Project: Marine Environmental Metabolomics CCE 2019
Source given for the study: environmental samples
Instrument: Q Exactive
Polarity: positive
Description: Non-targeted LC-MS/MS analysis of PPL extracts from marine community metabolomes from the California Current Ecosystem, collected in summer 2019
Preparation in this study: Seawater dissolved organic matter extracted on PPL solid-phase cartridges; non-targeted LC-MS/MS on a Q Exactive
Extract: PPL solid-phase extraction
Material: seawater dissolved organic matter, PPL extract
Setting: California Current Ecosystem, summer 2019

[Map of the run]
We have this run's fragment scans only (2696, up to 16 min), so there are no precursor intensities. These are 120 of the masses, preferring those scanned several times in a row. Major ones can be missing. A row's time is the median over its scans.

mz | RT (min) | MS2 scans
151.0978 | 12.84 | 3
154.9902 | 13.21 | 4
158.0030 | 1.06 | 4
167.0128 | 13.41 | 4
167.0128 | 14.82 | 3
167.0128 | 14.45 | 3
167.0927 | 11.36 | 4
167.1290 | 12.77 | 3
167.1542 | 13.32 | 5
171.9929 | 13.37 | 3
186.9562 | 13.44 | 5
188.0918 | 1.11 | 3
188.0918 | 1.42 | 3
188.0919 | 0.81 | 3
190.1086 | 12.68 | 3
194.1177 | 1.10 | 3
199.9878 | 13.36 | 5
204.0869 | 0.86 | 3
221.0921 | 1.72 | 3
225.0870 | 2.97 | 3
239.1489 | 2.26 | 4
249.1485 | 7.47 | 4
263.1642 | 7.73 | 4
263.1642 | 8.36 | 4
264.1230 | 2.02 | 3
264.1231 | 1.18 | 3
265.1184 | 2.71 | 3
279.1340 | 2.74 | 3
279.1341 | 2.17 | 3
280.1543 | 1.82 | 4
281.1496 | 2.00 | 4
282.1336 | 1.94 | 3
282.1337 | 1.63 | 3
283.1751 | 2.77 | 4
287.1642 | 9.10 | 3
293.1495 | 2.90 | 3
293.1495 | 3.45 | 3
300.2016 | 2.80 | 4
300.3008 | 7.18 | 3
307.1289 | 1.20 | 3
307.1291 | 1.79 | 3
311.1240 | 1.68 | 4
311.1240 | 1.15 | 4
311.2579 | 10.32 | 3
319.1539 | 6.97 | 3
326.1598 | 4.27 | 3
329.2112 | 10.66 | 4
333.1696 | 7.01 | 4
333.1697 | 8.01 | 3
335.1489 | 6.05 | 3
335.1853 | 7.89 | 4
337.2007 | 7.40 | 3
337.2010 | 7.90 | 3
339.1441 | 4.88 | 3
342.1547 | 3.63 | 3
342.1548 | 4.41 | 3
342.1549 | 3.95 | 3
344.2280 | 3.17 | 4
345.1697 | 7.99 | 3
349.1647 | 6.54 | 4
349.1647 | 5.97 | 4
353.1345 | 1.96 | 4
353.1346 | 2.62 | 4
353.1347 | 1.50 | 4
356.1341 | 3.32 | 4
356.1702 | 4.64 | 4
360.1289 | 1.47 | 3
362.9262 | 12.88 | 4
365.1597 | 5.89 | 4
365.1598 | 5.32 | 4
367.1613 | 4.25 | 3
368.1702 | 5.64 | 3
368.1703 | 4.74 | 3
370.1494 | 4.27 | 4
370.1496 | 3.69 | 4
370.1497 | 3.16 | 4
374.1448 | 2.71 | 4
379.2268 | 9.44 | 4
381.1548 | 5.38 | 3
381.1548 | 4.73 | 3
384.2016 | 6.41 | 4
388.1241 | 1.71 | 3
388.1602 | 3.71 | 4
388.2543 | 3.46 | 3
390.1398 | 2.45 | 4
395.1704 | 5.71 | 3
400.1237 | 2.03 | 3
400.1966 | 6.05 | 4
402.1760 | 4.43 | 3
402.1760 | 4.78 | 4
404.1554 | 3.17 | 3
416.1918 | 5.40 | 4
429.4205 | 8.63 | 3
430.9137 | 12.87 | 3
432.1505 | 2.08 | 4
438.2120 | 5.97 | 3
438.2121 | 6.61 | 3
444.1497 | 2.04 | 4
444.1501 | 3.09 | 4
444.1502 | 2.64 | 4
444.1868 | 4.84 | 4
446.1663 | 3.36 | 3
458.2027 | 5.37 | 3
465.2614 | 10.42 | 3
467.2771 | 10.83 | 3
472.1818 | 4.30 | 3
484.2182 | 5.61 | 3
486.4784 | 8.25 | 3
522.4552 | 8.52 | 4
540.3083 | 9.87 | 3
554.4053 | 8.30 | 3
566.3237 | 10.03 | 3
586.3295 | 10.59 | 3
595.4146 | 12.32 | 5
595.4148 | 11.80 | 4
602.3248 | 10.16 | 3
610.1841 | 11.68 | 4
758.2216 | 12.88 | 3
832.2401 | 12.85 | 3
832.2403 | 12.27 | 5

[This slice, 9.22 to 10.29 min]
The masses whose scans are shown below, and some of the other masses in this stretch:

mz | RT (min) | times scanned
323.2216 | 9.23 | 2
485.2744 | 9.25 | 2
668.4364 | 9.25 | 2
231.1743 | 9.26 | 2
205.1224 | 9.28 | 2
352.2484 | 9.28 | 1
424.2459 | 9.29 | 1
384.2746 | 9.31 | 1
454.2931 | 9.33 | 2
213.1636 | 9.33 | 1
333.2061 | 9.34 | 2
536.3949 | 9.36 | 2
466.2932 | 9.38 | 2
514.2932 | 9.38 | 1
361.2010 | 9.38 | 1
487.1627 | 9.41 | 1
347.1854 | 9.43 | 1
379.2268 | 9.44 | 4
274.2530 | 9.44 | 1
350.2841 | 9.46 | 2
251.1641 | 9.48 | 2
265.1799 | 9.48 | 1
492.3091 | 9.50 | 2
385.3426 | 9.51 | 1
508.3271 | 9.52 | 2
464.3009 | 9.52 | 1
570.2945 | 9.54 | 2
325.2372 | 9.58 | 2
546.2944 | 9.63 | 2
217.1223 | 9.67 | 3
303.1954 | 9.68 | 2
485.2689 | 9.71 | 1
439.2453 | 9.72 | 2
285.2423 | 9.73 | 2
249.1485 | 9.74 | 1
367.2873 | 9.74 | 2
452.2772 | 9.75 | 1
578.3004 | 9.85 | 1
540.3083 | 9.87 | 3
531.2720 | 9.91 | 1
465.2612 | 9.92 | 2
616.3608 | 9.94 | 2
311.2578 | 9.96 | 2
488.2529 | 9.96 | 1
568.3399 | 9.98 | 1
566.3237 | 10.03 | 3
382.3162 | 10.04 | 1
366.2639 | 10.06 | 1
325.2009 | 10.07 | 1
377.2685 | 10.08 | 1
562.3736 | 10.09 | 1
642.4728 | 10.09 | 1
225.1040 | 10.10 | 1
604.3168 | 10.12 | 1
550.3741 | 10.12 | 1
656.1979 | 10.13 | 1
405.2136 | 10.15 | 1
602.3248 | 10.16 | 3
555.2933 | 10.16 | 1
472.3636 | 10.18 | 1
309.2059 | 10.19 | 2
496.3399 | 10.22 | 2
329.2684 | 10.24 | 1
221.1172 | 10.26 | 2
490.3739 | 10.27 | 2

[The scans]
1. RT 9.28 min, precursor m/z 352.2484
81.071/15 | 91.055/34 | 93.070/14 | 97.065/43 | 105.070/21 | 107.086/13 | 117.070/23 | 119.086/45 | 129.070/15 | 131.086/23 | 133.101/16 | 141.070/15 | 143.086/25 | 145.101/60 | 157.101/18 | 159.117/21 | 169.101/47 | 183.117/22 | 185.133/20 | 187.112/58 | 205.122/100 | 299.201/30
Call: Ion C20H34NO4+, likely [M+NH4]+ of C20H30O4; structure open. (p = 0.99).
Annotated peaks:
81.071 = C6H9+
91.055 = C7H7+
93.070 = C7H9+
97.065 = C6H9O+
105.070 = C8H9+
107.086 = C8H11+
117.070 = C9H9+
119.086 = C9H11+
129.070 = C10H9+
131.086 = C10H11+
141.070 = C11H9+
143.086 = C11H11+
157.101 = C12H13+
159.117 = C12H15+
169.101 = C13H13+
183.117 = C14H15+
185.133 = C14H17+
187.112 = C13H15O+
205.122 = C13H17O2+

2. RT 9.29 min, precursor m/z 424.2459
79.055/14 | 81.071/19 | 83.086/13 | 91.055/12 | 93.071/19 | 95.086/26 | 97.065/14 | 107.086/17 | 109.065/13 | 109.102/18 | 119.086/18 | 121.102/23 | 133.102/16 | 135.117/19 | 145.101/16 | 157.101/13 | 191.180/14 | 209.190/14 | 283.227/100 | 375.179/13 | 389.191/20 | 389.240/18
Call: Level 3: LPE 14:1 | C19H38NO7P | [M+H]+. Double-bond position and branching are not determined.
Annotated peaks:
79.055 = C6H7+
81.071 = C6H9+
83.086 = C6H11+
91.055 = C7H7+
93.071 = C7H9+
95.086 = C7H11+
97.065 = C6H9O+
107.086 = C8H11+
109.065 = C7H9O+
109.102 = C8H13+
119.086 = C9H11+
135.117 = C10H15+
157.101 = C12H13+
191.180 = C14H23+
209.190 = C14H25O+
283.227 = C17H31O3+

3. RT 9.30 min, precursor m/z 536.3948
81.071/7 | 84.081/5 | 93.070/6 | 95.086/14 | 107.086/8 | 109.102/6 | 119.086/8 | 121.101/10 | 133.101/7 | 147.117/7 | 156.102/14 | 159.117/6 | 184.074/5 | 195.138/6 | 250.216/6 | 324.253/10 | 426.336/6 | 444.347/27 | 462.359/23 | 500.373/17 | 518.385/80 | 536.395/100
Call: Ion formula C31H54NO6+; adduct and structure open. (p = 1.00).
Annotated peaks:
81.071 = C6H9+
84.081 = C5H10N+
93.070 = C7H9+
95.086 = C7H11+
107.086 = C8H11+
109.102 = C8H13+
119.086 = C9H11+
147.117 = C11H15+
156.102 = C8H14NO2+
159.117 = C12H15+
195.138 = C12H19O2+
462.359 = C28H48NO4+ loss of C3H6O2
518.385 = C31H52NO5+ loss of H2O
536.395 = C31H54NO6+ (precursor)

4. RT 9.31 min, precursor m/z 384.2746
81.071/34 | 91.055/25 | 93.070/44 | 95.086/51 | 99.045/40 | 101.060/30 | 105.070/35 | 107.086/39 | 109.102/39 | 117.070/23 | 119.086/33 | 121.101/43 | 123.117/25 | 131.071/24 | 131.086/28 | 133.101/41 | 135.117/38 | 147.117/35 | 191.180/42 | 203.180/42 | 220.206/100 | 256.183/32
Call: Ion formula C21H38NO5+; adduct and structure open. (p = 0.98).
Annotated peaks:
81.071 = C6H9+
91.055 = C7H7+
93.070 = C7H9+
95.086 = C7H11+
99.045 = C5H7O2+
101.060 = C5H9O2+
105.070 = C8H9+
107.086 = C8H11+
109.102 = C8H13+
117.070 = C9H9+
119.086 = C9H11+
123.117 = C9H15+
131.071 = C6H11O3+
131.086 = C10H11+
135.117 = C10H15+
147.117 = C11H15+
191.180 = C14H23+
203.180 = C15H23+
220.206 = C15H26N+
256.183 = C18H24O+•

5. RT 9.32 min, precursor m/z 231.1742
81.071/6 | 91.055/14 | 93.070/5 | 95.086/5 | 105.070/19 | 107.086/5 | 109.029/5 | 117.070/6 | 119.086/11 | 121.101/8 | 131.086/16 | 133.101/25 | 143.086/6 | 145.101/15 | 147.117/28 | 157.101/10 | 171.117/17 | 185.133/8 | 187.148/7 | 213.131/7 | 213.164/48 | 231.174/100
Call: Ion formula C16H23O+; adduct and structure open. (p = 1.00).
Annotated peaks:
81.071 = C6H9+
91.055 = C7H7+
93.070 = C7H9+
95.086 = C7H11+
105.070 = C8H9+
107.086 = C8H11+
117.070 = C9H9+
119.086 = C9H11+
131.086 = C10H11+
143.086 = C11H11+ loss of C5H12O
147.117 = C11H15+ loss of C5H8O
157.101 = C12H13+ loss of C4H10O
171.117 = C13H15+ loss of C3H8O
185.133 = C14H17+ loss of C2H6O
187.148 = C14H19+ loss of C2H4O
213.164 = C16H21+ loss of H2O
231.174 = C16H23O+ (precursor)

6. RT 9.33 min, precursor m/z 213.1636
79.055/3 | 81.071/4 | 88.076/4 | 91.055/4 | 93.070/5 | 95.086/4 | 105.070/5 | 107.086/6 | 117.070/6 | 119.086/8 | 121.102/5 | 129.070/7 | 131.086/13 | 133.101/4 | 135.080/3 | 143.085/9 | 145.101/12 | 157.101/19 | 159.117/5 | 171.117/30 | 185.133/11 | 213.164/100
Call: Ion formula C16H21+; adduct and structure open. (p = 1.00).
Annotated peaks:
79.055 = C6H7+
81.071 = C6H9+
91.055 = C7H7+
93.070 = C7H9+
95.086 = C7H11+
105.070 = C8H9+
107.086 = C8H11+
117.070 = C9H9+ loss of C7H12
119.086 = C9H11+ loss of C7H10
129.070 = C10H9+ loss of C6H12
131.086 = C10H11+ loss of C6H10
143.085 = C11H11+ loss of C5H10
157.101 = C12H13+ loss of C4H8
159.117 = C12H15+ loss of C4H6
171.117 = C13H15+ loss of C3H6
185.133 = C14H17+ loss of C2H4
213.164 = C16H21+ (precursor)

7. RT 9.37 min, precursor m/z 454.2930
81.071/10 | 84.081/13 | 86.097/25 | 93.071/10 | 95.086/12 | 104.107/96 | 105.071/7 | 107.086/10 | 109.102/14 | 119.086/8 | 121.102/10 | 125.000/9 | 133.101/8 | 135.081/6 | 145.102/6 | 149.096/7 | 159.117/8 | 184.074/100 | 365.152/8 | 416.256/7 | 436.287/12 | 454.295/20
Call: Lipid: LPC 13:0 (C21H44NO7P, [M+H]+).
Annotated peaks:
81.071 = C6H9+
84.081 = C5H10N+
86.097 = C5H12N+
93.071 = C7H9+
95.086 = C7H11+
104.107 = C5H14NO+
105.071 = C8H9+
107.086 = C8H11+
109.102 = C8H13+
119.086 = C9H11+
125.000 = C2H6O4P+
135.081 = C9H11O+
149.096 = C10H13O+
159.117 = C12H15+
184.074 = C5H15NO4P+
454.295 = C21H45NO7P+ (precursor)

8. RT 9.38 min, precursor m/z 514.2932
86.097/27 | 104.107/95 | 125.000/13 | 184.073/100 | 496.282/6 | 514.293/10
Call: lysophosphatidylcholine; LPC 18:5; C26H44NO7P; [M+H]+. The chain is known only by its carbons and double bonds.
Annotated peaks:
86.097 = C5H12N+
104.107 = C5H14NO+
125.000 = C2H6O4P+
184.073 = C5H15NO4P+
514.293 = C26H45NO7P+ (precursor)

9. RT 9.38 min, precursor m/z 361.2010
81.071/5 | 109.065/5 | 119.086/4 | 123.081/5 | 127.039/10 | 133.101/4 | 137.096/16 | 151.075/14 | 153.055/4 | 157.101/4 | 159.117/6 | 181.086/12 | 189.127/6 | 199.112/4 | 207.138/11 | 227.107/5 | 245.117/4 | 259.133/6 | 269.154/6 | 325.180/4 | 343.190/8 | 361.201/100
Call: Ion formula C21H29O5+; adduct and structure open. (p = 1.00).
Annotated peaks:
81.071 = C6H9+
109.065 = C7H9O+
119.086 = C9H11+
123.081 = C8H11O+
127.039 = C6H7O3+
137.096 = C9H13O+
151.075 = C9H11O2+
153.055 = C8H9O3+
157.101 = C12H13+
159.117 = C12H15+
181.086 = C10H13O3+
189.127 = C13H17O+
199.112 = C14H15O+
207.138 = C13H19O2+
227.107 = C15H15O2+
245.117 = C15H17O3+
259.133 = C16H19O3+
269.154 = C18H21O2+ loss of C3H8O3
325.180 = C21H25O3+ loss of 2 H2O
361.201 = C21H29O5+ (precursor)

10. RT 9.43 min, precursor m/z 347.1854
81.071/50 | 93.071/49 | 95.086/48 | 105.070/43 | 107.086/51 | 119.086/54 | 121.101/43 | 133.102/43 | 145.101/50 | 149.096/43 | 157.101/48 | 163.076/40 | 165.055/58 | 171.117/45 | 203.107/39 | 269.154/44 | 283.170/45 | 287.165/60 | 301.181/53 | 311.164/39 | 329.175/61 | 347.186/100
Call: Ion formula C20H27O5+; adduct and structure open. (p = 1.00).
Annotated peaks:
81.071 = C6H9+
93.071 = C7H9+
95.086 = C7H11+
105.070 = C8H9+
107.086 = C8H11+
119.086 = C9H11+
149.096 = C10H13O+
157.101 = C12H13+
163.076 = C10H11O2+
165.055 = C9H9O3+
171.117 = C13H15+
203.107 = C13H15O2+
269.154 = C18H21O2+ loss of C2H6O3
283.170 = C19H23O2+ loss of CH2O2 + H2O
287.165 = C18H23O3+ loss of C2H4O2
301.181 = C19H25O3+ loss of CH2O2
329.175 = C20H25O4+ loss of H2O
347.186 = C20H27O5+ (precursor)

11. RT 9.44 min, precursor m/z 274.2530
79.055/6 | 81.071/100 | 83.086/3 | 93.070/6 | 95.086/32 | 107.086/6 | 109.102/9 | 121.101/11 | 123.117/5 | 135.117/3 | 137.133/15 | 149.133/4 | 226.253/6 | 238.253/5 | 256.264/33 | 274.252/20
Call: Ion formula C19H32N+; adduct and structure open. (p = 1.00).
Annotated peaks:
79.055 = C6H7+
81.071 = C6H9+
93.070 = C7H9+
95.086 = C7H11+
107.086 = C8H11+
109.102 = C8H13+
123.117 = C9H15+
137.133 = C10H17+
149.133 = C11H17+
274.252 = C19H32N+ (precursor)

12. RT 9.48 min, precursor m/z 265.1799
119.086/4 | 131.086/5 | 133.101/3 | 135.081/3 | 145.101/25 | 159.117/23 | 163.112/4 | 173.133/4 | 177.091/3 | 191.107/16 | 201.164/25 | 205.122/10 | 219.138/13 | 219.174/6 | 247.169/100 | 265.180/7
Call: Ion C16H25O3+, likely [M+H]+ of C16H24O3; structure open. (p = 0.90).
Annotated peaks:
119.086 = C9H11+
131.086 = C10H11+
159.117 = C12H15+
163.112 = C11H15O+
191.107 = C12H15O2+ loss of C4H10O
201.164 = C15H21+ loss of CH2O2 + H2O
205.122 = C13H17O2+ loss of C3H8O
219.138 = C14H19O2+ loss of C2H6O
247.169 = C16H23O2+ loss of H2O
265.180 = C16H25O3+ (precursor)

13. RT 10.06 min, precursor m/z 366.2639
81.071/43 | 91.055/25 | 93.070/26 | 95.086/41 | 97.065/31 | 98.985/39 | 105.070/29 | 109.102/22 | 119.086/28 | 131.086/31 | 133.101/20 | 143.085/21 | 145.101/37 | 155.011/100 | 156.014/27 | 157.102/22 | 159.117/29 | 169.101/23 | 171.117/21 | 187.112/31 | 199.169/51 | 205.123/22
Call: Ion C21H36NO4+, likely [M+NH4]+ of C21H32O4; structure open. (p = 0.84).
Annotated peaks:
81.071 = C6H9+
91.055 = C7H7+
93.070 = C7H9+
95.086 = C7H11+
97.065 = C6H9O+
105.070 = C8H9+
109.102 = C8H13+
119.086 = C9H11+
131.086 = C10H11+
143.085 = C11H11+
157.102 = C12H13+
159.117 = C12H15+
169.101 = C13H13+
171.117 = C13H15+
187.112 = C13H15O+
199.169 = C12H23O2+
205.123 = C13H17O2+

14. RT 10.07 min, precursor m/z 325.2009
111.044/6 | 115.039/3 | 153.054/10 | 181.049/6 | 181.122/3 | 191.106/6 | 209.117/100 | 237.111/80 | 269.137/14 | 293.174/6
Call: Ion formula C18H29O5+; adduct and structure open. A better scan would help confirm this.

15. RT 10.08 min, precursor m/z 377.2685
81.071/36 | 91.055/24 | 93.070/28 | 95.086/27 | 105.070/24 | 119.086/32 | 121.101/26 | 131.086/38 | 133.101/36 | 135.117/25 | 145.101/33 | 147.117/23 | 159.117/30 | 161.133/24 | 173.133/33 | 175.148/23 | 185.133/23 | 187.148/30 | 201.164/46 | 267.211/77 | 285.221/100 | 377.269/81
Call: Ion formula C23H37O4+; adduct and structure open. (p = 1.00).
Annotated peaks:
81.071 = C6H9+
91.055 = C7H7+
93.070 = C7H9+
95.086 = C7H11+
105.070 = C8H9+
119.086 = C9H11+
131.086 = C10H11+
135.117 = C10H15+
147.117 = C11H15+
159.117 = C12H15+
161.133 = C12H17+
173.133 = C13H17+
175.148 = C13H19+
185.133 = C14H17+
187.148 = C14H19+
201.164 = C15H21+
267.211 = C20H27+
377.269 = C23H37O4+ (precursor)

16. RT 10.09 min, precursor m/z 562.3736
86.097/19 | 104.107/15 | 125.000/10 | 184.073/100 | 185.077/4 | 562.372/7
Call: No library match. No confident formula. Fragments with one fitting formula: 104.107 C5H14NO+, 86.097 C5H12N+.

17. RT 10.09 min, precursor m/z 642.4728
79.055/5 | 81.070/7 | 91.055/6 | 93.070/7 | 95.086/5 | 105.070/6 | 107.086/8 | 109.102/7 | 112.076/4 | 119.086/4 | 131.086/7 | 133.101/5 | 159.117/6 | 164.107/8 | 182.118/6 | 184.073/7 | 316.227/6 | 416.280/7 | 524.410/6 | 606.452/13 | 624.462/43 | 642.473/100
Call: Ion formula C39H64NO6+; adduct and structure open. (p = 0.97).
Annotated peaks:
79.055 = C6H7+
81.070 = C6H9+
91.055 = C7H7+
93.070 = C7H9+
95.086 = C7H11+
105.070 = C8H9+
107.086 = C8H11+
109.102 = C8H13+
112.076 = C6H10NO+
119.086 = C9H11+
131.086 = C10H11+
159.117 = C12H15+
164.107 = C10H14NO+
182.118 = C10H16NO2+
524.410 = C34H54NO3+
642.473 = C39H64NO6+ (precursor)

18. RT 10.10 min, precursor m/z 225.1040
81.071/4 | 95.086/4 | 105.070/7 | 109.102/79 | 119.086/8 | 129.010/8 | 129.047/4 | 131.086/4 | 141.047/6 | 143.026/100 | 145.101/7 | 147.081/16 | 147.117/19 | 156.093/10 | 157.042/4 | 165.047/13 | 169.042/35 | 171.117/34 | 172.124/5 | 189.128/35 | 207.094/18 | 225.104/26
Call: Ion C13H18ClO+, likely [M+H]+ of C13H17ClO; structure open. (p = 0.79).
Annotated peaks:
105.070 = C8H9+
109.102 = C8H13+
119.086 = C9H11+
129.010 = C6H6ClO+ loss of C7H12
129.047 = C7H10Cl+ loss of C6H8O
131.086 = C10H11+ loss of C3H7ClO
141.047 = C8H10Cl+ loss of C5H8O
143.026 = C7H8ClO+ loss of C6H10
147.081 = C10H11O+ loss of C3H7Cl
147.117 = C11H15+ loss of C2H3ClO
157.042 = C8H10ClO+ loss of C5H8
165.047 = C10H10Cl+ loss of C3H8O
169.042 = C9H10ClO+ loss of C4H8
171.117 = C13H15+
189.128 = C13H17O+ loss of HCl
207.094 = C13H16Cl+ loss of H2O
225.104 = C13H18ClO+ (precursor)

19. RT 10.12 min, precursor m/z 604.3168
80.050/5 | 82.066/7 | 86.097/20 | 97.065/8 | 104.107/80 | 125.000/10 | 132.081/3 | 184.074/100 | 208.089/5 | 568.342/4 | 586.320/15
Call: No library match. No confident formula. Fragments with one fitting formula: 104.107 C5H14NO+, 97.065 C6H9O+, 86.097 C5H12N+, 82.066 C5H8N+.

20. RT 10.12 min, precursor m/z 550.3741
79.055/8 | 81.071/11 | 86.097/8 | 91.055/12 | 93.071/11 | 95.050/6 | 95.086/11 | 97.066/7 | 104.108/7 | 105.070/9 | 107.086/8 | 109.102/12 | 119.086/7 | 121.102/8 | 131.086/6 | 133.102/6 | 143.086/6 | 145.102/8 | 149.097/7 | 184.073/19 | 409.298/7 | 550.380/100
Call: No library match. No confident formula. Fragments with one fitting formula: 143.086 C11H11+, 131.086 C10H11+, 119.086 C9H11+, 109.102 C8H13+, 107.086 C8H11+, 105.070 C8H9+, 95.086 C7H11+, 95.050 C6H7O+, 93.071 C7H9+, 91.055 C7H7+, 81.071 C6H9+.

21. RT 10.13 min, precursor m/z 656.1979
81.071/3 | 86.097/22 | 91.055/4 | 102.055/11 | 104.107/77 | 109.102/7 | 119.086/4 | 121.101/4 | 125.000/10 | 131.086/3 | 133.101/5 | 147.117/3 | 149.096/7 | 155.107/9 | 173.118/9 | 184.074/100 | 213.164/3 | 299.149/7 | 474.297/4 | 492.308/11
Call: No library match. No confident formula. Fragments with one fitting formula: 173.118 C9H17O3+, 155.107 C9H15O2+, 149.096 C10H13O+, 109.102 C8H13+, 104.107 C5H14NO+, 102.055 C4H8NO2+, 86.097 C5H12N+.

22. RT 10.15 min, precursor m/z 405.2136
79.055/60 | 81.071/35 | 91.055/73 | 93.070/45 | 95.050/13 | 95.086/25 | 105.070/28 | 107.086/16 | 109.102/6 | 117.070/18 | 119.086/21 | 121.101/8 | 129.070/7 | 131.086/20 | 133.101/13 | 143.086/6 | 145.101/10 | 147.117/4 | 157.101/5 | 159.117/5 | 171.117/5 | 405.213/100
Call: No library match. Formula candidates: C26H27F2N2+ 0.29; C20H29N4O5+ 0.27. Fragments with one fitting formula: 171.117 C13H15+, 157.101 C12H13+, 131.086 C10H11+, 129.070 C10H9+, 119.086 C9H11+, 117.070 C9H9+, 109.102 C8H13+, 107.086 C8H11+, 105.070 C8H9+, 95.086 C7H11+, 95.050 C6H7O+, 93.070 C7H9+, 91.055 C7H7+, 81.071 C6H9+, 79.055 C6H7+.

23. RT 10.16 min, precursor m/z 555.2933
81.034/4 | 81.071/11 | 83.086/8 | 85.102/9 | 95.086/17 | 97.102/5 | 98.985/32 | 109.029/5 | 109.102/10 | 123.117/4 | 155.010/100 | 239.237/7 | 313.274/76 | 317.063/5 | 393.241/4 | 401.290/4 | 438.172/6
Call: Probably LPI 16:0, C25H49O12P, as [M+H-H2O]+. (p = 0.82).
Annotated peaks:
81.034 = C5H5O+
81.071 = C6H9+
83.086 = C6H11+
85.102 = C6H13+
95.086 = C7H11+
97.102 = C7H13+
98.985 = H4O4P+
109.029 = C6H5O2+
109.102 = C8H13+
123.117 = C9H15+
155.010 = C3H8O5P+
239.237 = C16H31O+
393.241 = C19H38O6P+

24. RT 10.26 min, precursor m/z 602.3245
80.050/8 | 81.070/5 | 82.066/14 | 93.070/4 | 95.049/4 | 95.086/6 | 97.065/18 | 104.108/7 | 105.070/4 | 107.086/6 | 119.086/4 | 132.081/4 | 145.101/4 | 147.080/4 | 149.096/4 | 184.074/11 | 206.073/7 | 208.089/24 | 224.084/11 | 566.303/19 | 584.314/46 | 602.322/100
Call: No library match. No confident formula. Fragments with one fitting formula: 149.096 C10H13O+, 132.081 C9H10N+, 119.086 C9H11+, 107.086 C8H11+, 105.070 C8H9+, 104.108 C5H14NO+, 97.065 C6H9O+, 95.086 C7H11+, 95.049 C6H7O+, 93.070 C7H9+, 82.066 C5H8N+, 81.070 C6H9+, 80.050 C5H6N+.

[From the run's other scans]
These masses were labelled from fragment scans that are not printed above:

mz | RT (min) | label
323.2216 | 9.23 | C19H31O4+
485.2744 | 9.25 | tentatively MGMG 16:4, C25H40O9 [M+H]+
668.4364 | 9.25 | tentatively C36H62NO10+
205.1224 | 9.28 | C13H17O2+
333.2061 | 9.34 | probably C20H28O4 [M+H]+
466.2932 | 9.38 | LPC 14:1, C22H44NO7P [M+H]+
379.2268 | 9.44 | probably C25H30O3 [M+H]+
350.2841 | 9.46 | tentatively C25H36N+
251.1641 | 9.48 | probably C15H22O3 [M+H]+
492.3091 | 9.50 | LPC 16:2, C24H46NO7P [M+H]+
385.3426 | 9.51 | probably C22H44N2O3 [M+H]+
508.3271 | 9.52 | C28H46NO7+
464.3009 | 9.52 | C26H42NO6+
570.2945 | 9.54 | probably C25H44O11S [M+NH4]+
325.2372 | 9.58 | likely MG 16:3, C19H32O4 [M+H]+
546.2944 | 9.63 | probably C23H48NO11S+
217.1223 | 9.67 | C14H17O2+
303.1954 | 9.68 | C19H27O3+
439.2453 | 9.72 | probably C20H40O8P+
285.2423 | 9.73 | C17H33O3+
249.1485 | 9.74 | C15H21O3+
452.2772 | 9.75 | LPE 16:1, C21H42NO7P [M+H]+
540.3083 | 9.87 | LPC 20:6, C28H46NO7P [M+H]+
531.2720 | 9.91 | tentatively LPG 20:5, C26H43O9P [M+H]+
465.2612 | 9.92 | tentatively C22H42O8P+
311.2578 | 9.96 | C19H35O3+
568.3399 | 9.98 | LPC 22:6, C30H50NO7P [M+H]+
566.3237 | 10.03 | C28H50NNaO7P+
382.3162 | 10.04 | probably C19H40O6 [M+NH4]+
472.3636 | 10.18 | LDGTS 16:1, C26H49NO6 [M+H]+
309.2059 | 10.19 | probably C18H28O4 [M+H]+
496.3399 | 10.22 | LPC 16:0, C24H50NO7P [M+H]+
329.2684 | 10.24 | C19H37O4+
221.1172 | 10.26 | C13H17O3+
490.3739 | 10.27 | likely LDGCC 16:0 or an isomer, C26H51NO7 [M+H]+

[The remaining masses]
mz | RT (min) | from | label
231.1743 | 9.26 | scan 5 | C16H23O+
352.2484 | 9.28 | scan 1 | probably C20H30O4 [M+NH4]+
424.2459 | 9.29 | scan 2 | LPE 14:1, C19H38NO7P [M+H]+
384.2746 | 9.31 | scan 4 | C21H38NO5+
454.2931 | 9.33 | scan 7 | LPC 13:0, C21H44NO7P [M+H]+
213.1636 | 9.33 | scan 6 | C16H21+
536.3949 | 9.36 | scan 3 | C31H54NO6+
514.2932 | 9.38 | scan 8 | LPC 18:5, C26H44NO7P [M+H]+
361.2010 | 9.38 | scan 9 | C21H29O5+
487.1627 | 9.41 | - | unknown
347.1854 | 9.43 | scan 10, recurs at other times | C20H27O5+ (perhaps background, or a peak's tail)
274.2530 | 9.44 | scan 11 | C19H32N+
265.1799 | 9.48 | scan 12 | probably C16H24O3 [M+H]+
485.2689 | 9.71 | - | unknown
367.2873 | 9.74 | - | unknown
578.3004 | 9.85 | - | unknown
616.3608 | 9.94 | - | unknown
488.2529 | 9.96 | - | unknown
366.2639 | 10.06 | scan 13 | probably C21H32O4 [M+NH4]+
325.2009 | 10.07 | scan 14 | probably C18H29O5+
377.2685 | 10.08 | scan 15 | C23H37O4+
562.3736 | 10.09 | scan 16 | unknown
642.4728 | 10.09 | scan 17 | C39H64NO6+
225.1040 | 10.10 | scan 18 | probably C13H17ClO [M+H]+
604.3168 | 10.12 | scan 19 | unknown
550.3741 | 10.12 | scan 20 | unknown
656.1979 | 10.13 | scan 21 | unknown
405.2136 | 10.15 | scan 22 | unknown
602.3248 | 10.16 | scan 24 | unknown
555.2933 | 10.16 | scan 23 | likely LPI 16:0, C25H49O12P [M+H-H2O]+